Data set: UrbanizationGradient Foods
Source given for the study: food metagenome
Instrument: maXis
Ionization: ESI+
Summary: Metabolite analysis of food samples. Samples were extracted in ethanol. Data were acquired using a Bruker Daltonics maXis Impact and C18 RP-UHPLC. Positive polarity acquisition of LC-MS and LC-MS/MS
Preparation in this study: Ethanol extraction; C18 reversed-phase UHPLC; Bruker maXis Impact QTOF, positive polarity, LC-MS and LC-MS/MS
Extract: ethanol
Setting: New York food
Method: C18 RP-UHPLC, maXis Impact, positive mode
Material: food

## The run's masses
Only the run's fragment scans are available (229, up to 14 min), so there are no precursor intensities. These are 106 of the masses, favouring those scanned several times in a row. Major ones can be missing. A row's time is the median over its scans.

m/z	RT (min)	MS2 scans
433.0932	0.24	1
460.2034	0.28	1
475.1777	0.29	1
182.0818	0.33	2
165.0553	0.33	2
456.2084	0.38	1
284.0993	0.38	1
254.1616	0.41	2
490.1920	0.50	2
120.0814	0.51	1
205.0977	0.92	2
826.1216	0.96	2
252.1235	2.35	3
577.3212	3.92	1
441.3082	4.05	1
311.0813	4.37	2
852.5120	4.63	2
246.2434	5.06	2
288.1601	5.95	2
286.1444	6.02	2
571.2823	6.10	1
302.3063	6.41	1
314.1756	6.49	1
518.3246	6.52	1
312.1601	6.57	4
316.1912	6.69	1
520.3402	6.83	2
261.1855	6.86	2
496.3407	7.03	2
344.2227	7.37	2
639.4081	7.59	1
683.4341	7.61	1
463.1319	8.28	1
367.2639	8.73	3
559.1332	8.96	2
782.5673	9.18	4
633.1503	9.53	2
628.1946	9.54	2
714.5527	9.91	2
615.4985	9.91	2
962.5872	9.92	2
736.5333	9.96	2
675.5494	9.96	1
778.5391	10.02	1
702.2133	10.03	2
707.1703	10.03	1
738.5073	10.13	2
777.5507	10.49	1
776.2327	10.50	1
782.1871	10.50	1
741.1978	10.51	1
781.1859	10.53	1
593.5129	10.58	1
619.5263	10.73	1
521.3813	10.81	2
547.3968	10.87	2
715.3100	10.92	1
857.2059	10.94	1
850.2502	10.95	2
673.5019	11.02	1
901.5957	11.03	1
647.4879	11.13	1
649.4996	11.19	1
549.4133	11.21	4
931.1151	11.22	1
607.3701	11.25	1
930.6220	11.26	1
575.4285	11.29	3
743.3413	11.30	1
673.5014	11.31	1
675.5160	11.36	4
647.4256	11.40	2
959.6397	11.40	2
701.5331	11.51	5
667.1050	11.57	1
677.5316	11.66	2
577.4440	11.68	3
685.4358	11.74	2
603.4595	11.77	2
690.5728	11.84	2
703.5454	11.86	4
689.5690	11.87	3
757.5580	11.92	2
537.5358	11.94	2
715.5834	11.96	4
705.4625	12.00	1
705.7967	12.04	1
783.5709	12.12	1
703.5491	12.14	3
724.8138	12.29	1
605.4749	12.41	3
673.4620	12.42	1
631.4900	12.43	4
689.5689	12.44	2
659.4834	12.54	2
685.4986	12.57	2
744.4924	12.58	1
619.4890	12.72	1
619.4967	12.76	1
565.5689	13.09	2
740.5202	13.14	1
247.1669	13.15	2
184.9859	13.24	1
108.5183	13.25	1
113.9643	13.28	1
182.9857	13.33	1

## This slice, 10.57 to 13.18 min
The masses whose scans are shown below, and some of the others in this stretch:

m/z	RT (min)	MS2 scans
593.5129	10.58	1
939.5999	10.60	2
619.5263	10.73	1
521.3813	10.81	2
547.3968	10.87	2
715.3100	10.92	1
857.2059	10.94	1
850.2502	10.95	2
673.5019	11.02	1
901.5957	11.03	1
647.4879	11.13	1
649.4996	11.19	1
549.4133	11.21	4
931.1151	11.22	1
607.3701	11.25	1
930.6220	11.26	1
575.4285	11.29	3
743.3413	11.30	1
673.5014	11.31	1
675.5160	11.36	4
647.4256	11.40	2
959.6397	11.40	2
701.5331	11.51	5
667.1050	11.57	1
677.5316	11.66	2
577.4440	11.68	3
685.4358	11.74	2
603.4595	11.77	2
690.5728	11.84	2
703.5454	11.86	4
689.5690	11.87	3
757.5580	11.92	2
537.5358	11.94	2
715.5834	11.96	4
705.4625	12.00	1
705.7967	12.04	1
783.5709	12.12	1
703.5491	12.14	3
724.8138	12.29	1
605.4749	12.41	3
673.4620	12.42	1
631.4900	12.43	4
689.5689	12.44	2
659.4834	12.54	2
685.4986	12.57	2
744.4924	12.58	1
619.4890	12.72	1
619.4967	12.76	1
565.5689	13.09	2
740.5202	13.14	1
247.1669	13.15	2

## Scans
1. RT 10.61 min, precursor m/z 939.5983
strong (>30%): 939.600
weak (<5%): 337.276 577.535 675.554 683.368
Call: Ion formula probably C51H88O13P+. (p = 0.53).
Annotated peaks:
337.276: C21H37O3+
939.600: C51H88O13P+ (precursor)

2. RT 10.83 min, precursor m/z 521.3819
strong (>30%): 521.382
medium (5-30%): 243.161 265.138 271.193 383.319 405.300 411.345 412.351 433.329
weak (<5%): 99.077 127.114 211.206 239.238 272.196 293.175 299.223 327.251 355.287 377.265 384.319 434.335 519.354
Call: Ion formula probably C29H54NaO6+.
Annotated peaks:
211.206: C14H27O+
239.238: C16H31O+
243.161: C13H23O4+
271.193: C15H27O4+
293.175: C15H26NaO4+
299.223: C17H31O4+
327.251: C17H36NaO4+
355.287: C21H39O4+
383.319: C23H43O4+
405.300: C23H42NaO4+
411.345: C23H48NaO4+
433.329: C25H46NaO4+
521.382: C29H54NaO6+ (precursor)

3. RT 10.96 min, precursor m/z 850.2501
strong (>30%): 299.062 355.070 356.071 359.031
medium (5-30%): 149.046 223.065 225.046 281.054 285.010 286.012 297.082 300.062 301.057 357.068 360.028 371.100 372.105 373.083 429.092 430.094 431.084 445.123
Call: Likely siloxane background ion. (p = 0.95)

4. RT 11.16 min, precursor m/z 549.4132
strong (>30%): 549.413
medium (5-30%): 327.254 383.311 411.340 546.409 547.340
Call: Ion formula probably C31H58NaO6+.

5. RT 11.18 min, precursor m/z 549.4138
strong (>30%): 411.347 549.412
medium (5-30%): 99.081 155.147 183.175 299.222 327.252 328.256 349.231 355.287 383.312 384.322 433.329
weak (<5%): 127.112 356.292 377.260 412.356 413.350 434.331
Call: Ion formula probably C31H58NaO6+.
Annotated peaks:
99.081: C6H11O+
127.112: C8H15O+
183.175: C12H23O+
327.252: C17H36NaO4+
355.287: C21H39O4+
433.329: C25H46NaO4+
549.412: C31H58NaO6+ (precursor)

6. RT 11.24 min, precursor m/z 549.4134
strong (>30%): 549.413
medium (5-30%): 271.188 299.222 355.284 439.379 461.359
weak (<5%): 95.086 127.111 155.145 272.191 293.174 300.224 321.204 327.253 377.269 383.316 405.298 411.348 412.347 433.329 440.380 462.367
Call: Ion formula probably C31H58NaO6+.
Annotated peaks:
95.086: C7H11+
127.111: C8H15O+
271.188: C13H28NaO4+
293.174: C15H26NaO4+
321.204: C17H30NaO4+
377.269: C21H38NaO4+
405.298: C23H42NaO4+
433.329: C25H46NaO4+
549.413: C31H58NaO6+ (precursor)

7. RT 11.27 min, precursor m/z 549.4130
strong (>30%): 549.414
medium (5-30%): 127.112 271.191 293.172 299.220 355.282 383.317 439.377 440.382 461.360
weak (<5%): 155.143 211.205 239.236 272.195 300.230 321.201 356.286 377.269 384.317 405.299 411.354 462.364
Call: Ion formula probably C31H58NaO6+.
Annotated peaks:
127.112: C8H15O+
155.143: C10H19O+
271.191: C15H27O4+
299.220: C15H32NaO4+
355.282: C19H40NaO4+
377.269: C21H38NaO4+
405.299: C23H42NaO4+
439.377: C25H52NaO4+
461.360: C27H50NaO4+
549.414: C31H58NaO6+ (precursor)

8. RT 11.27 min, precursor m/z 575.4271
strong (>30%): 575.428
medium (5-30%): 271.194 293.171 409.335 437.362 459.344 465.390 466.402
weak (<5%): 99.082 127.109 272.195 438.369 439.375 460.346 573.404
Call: The ion is C33H60NaO6+. This scan alone may not settle the call.

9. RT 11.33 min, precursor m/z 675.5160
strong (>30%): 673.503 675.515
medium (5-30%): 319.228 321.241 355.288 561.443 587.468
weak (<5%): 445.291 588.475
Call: Formula candidates: C36H71N2O9+, score 0.20.

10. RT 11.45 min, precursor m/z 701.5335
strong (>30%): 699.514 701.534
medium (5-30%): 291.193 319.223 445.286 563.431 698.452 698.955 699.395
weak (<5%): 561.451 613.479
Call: Ion formula probably C41H74NaO7+. This scan alone may not settle the call.

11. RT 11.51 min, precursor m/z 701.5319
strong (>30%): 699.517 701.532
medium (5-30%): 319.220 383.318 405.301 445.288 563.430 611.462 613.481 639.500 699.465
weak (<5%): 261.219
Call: Ion formula probably C41H74NaO7+. This scan alone may not settle the call.

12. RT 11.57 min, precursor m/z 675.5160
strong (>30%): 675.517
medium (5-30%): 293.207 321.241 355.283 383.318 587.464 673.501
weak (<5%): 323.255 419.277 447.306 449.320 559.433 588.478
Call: Ion formula probably C39H72NaO7+. (p = 0.75).
Annotated peaks:
321.241: C18H34NaO3+
323.255: C18H36NaO3+
355.283: C19H40NaO4+
383.318: C23H43O4+
419.277: C23H40NaO5+
559.433: C33H60NaO5+
675.517: C39H72NaO7+ (precursor)

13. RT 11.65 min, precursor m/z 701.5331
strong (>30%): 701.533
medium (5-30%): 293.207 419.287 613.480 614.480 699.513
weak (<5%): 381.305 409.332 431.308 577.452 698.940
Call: Ion formula probably C41H74NaO7+. This scan alone may not settle the call.

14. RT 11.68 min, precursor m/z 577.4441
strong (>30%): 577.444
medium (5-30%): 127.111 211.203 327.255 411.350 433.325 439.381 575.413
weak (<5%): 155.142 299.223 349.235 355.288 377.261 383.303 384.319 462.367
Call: Ion formula probably C33H62NaO6+.

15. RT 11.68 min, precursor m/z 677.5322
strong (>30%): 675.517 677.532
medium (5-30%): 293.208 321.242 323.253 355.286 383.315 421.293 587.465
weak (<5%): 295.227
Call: Ion formula probably C39H74NaO7+.

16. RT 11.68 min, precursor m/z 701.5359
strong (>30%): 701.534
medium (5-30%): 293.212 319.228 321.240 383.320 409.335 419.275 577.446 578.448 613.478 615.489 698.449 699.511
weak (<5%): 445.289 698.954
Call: Ion formula probably C41H74NaO7+. This scan alone may not settle the call.

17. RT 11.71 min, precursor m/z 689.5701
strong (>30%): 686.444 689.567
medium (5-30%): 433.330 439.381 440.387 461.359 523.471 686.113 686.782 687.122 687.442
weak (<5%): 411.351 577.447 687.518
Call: The ion is C41H78NaO6+.

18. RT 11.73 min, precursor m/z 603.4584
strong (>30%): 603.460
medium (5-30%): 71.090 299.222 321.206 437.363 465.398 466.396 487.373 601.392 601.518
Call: Ion formula probably C35H64NaO6+.
Annotated peaks:
465.398: C29H53O4+
603.460: C35H64NaO6+ (precursor)

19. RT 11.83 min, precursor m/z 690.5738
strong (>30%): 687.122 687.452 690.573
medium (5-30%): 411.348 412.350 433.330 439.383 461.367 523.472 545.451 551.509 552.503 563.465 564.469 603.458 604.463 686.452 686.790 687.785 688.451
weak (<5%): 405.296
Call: Ion formula probably C41H78NaO6+. What was isolated is the M+1 isotope of that ion.

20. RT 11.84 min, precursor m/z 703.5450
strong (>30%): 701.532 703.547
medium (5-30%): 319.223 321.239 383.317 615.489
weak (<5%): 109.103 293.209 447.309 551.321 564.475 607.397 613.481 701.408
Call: Formula candidates: C38H75N2O9+, score 0.10.

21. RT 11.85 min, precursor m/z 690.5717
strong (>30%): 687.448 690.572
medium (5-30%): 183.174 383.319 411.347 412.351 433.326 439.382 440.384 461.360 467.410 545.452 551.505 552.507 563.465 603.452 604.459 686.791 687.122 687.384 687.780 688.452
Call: Ion formula probably C41H78NaO6+. What was isolated is the M+1 isotope of that ion.

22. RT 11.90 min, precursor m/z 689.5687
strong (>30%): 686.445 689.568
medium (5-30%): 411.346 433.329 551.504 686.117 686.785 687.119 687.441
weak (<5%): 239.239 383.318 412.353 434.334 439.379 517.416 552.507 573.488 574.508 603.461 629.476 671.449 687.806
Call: The ion is C41H78NaO6+.

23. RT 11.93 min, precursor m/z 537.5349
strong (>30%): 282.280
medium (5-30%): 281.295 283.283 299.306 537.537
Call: [M+H]+ of C34H68N2O2; a weak lead is N-[2-(hexadecanoylamino)ethyl]hexadecanamide, CCCCCCCCCCCCCCCC(=O)NCCNC(=O)CCCCCCCCCCCCCCC or something close to it. (p = 0.68). Likely class: Fatty Acyls.
Annotated peaks:
282.280: C18H36NO+
299.306: C18H39N2O+
537.537: C34H69N2O2+ (precursor)

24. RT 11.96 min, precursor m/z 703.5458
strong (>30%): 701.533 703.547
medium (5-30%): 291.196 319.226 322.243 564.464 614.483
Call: Formula candidates: C38H75N2O9+, score 0.14.

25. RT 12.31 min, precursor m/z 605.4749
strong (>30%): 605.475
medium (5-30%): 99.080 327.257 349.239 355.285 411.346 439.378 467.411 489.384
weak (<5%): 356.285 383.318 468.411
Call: Ion C35H66NaO6+, likely [M+Na]+ of C35H66O6; structure open.

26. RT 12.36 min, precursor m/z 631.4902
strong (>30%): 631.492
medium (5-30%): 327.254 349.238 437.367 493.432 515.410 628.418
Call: The ion is C37H68NaO6+. (p = 0.92). Likely class: Glycerolipids. This scan alone may not settle the call.
Annotated peaks:
327.254: C19H35O4+
437.367: C27H49O4+
515.410: C31H56NaO4+
631.492: C37H68NaO6+ (precursor)

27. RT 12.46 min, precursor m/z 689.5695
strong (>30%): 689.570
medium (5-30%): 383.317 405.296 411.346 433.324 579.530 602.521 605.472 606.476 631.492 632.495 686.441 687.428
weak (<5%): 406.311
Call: Ion formula probably C41H78NaO6+.

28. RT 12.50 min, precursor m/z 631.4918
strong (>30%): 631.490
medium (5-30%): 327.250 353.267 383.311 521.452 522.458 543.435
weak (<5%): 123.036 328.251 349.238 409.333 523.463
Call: Ion formula probably C37H68NaO6+. This scan alone may not settle the call.

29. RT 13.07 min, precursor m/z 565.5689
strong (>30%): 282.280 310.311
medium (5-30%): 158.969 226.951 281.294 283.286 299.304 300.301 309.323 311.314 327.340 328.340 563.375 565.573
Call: Ion C36H73N2O2+, likely [M+H]+ of C36H72N2O2; structure open. This scan alone may not settle the call. (p = 0.71).
Ranked candidates for C36H72N2O2 [M+H]+:
N-[2-(hexadecanoylamino)ethyl]octadecanamide, CCCCCCCCCCCCCCCCCC(=O)NCCNC(=O)CCCCCCCCCCCCCCC: 16%
N-[4-(hexadecanoylamino)butyl]hexadecanamide, CCCCCCCCCCCCCCCC(=O)NCCCCNC(=O)CCCCCCCCCCCCCCC: 7%
something else: 77%
Annotated peaks:
282.280: C18H36NO+
310.311: C20H40NO+
327.340: C20H43N2O+
565.573: C36H73N2O2+ (precursor)

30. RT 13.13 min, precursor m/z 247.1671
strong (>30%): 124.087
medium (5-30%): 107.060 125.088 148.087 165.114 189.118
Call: Ion formula probably C12H19N6+. (p = 0.74).
Annotated peaks:
107.060: C6H7N2+
124.087: C6H10N3+
148.087: C8H10N3+
165.114: C8H13N4+

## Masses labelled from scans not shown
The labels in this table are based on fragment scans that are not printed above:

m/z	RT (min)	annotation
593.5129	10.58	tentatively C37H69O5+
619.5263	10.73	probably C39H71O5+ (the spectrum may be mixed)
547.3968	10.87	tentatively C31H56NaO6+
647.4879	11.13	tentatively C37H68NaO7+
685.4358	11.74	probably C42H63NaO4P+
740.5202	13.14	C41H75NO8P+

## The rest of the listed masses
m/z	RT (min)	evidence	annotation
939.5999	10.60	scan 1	tentatively C51H88O13P+
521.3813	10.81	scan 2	tentatively C29H54NaO6+
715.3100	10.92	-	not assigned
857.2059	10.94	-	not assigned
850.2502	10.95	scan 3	probably a siloxane background ion
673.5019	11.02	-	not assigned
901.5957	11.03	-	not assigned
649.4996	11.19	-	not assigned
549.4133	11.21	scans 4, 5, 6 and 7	tentatively C31H58NaO6+
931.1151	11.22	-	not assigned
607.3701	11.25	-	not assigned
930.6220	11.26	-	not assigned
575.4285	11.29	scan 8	probably C33H60NaO6+
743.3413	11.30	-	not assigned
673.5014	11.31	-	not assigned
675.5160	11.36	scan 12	tentatively C39H72NaO7+
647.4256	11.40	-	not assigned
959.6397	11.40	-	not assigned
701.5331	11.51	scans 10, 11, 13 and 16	tentatively C41H74NaO7+
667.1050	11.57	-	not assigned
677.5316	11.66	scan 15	tentatively C39H74NaO7+
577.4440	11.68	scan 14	tentatively C33H62NaO6+
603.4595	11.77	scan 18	tentatively C35H64NaO6+
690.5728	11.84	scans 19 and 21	perhaps an isotope peak of C41H78NaO6+
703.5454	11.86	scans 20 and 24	not assigned
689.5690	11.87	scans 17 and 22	probably C41H78NaO6+
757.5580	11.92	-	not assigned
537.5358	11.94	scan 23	tentatively N-[2-(hexadecanoylamino)ethyl]hexadecanamide or an isomer, C34H68N2O2 [M+H]+, usually a lab contaminant
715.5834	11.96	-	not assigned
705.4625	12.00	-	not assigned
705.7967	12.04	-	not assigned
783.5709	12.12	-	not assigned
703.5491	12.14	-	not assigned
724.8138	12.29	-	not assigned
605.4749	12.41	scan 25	probably C35H66O6 [M+Na]+
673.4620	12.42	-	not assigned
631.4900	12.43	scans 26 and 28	probably C37H68NaO6+
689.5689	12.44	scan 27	tentatively C41H78NaO6+
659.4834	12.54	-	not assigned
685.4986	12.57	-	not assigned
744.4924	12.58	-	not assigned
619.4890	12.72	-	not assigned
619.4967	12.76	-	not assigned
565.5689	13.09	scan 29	probably C36H72N2O2 [M+H]+
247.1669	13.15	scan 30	tentatively C12H19N6+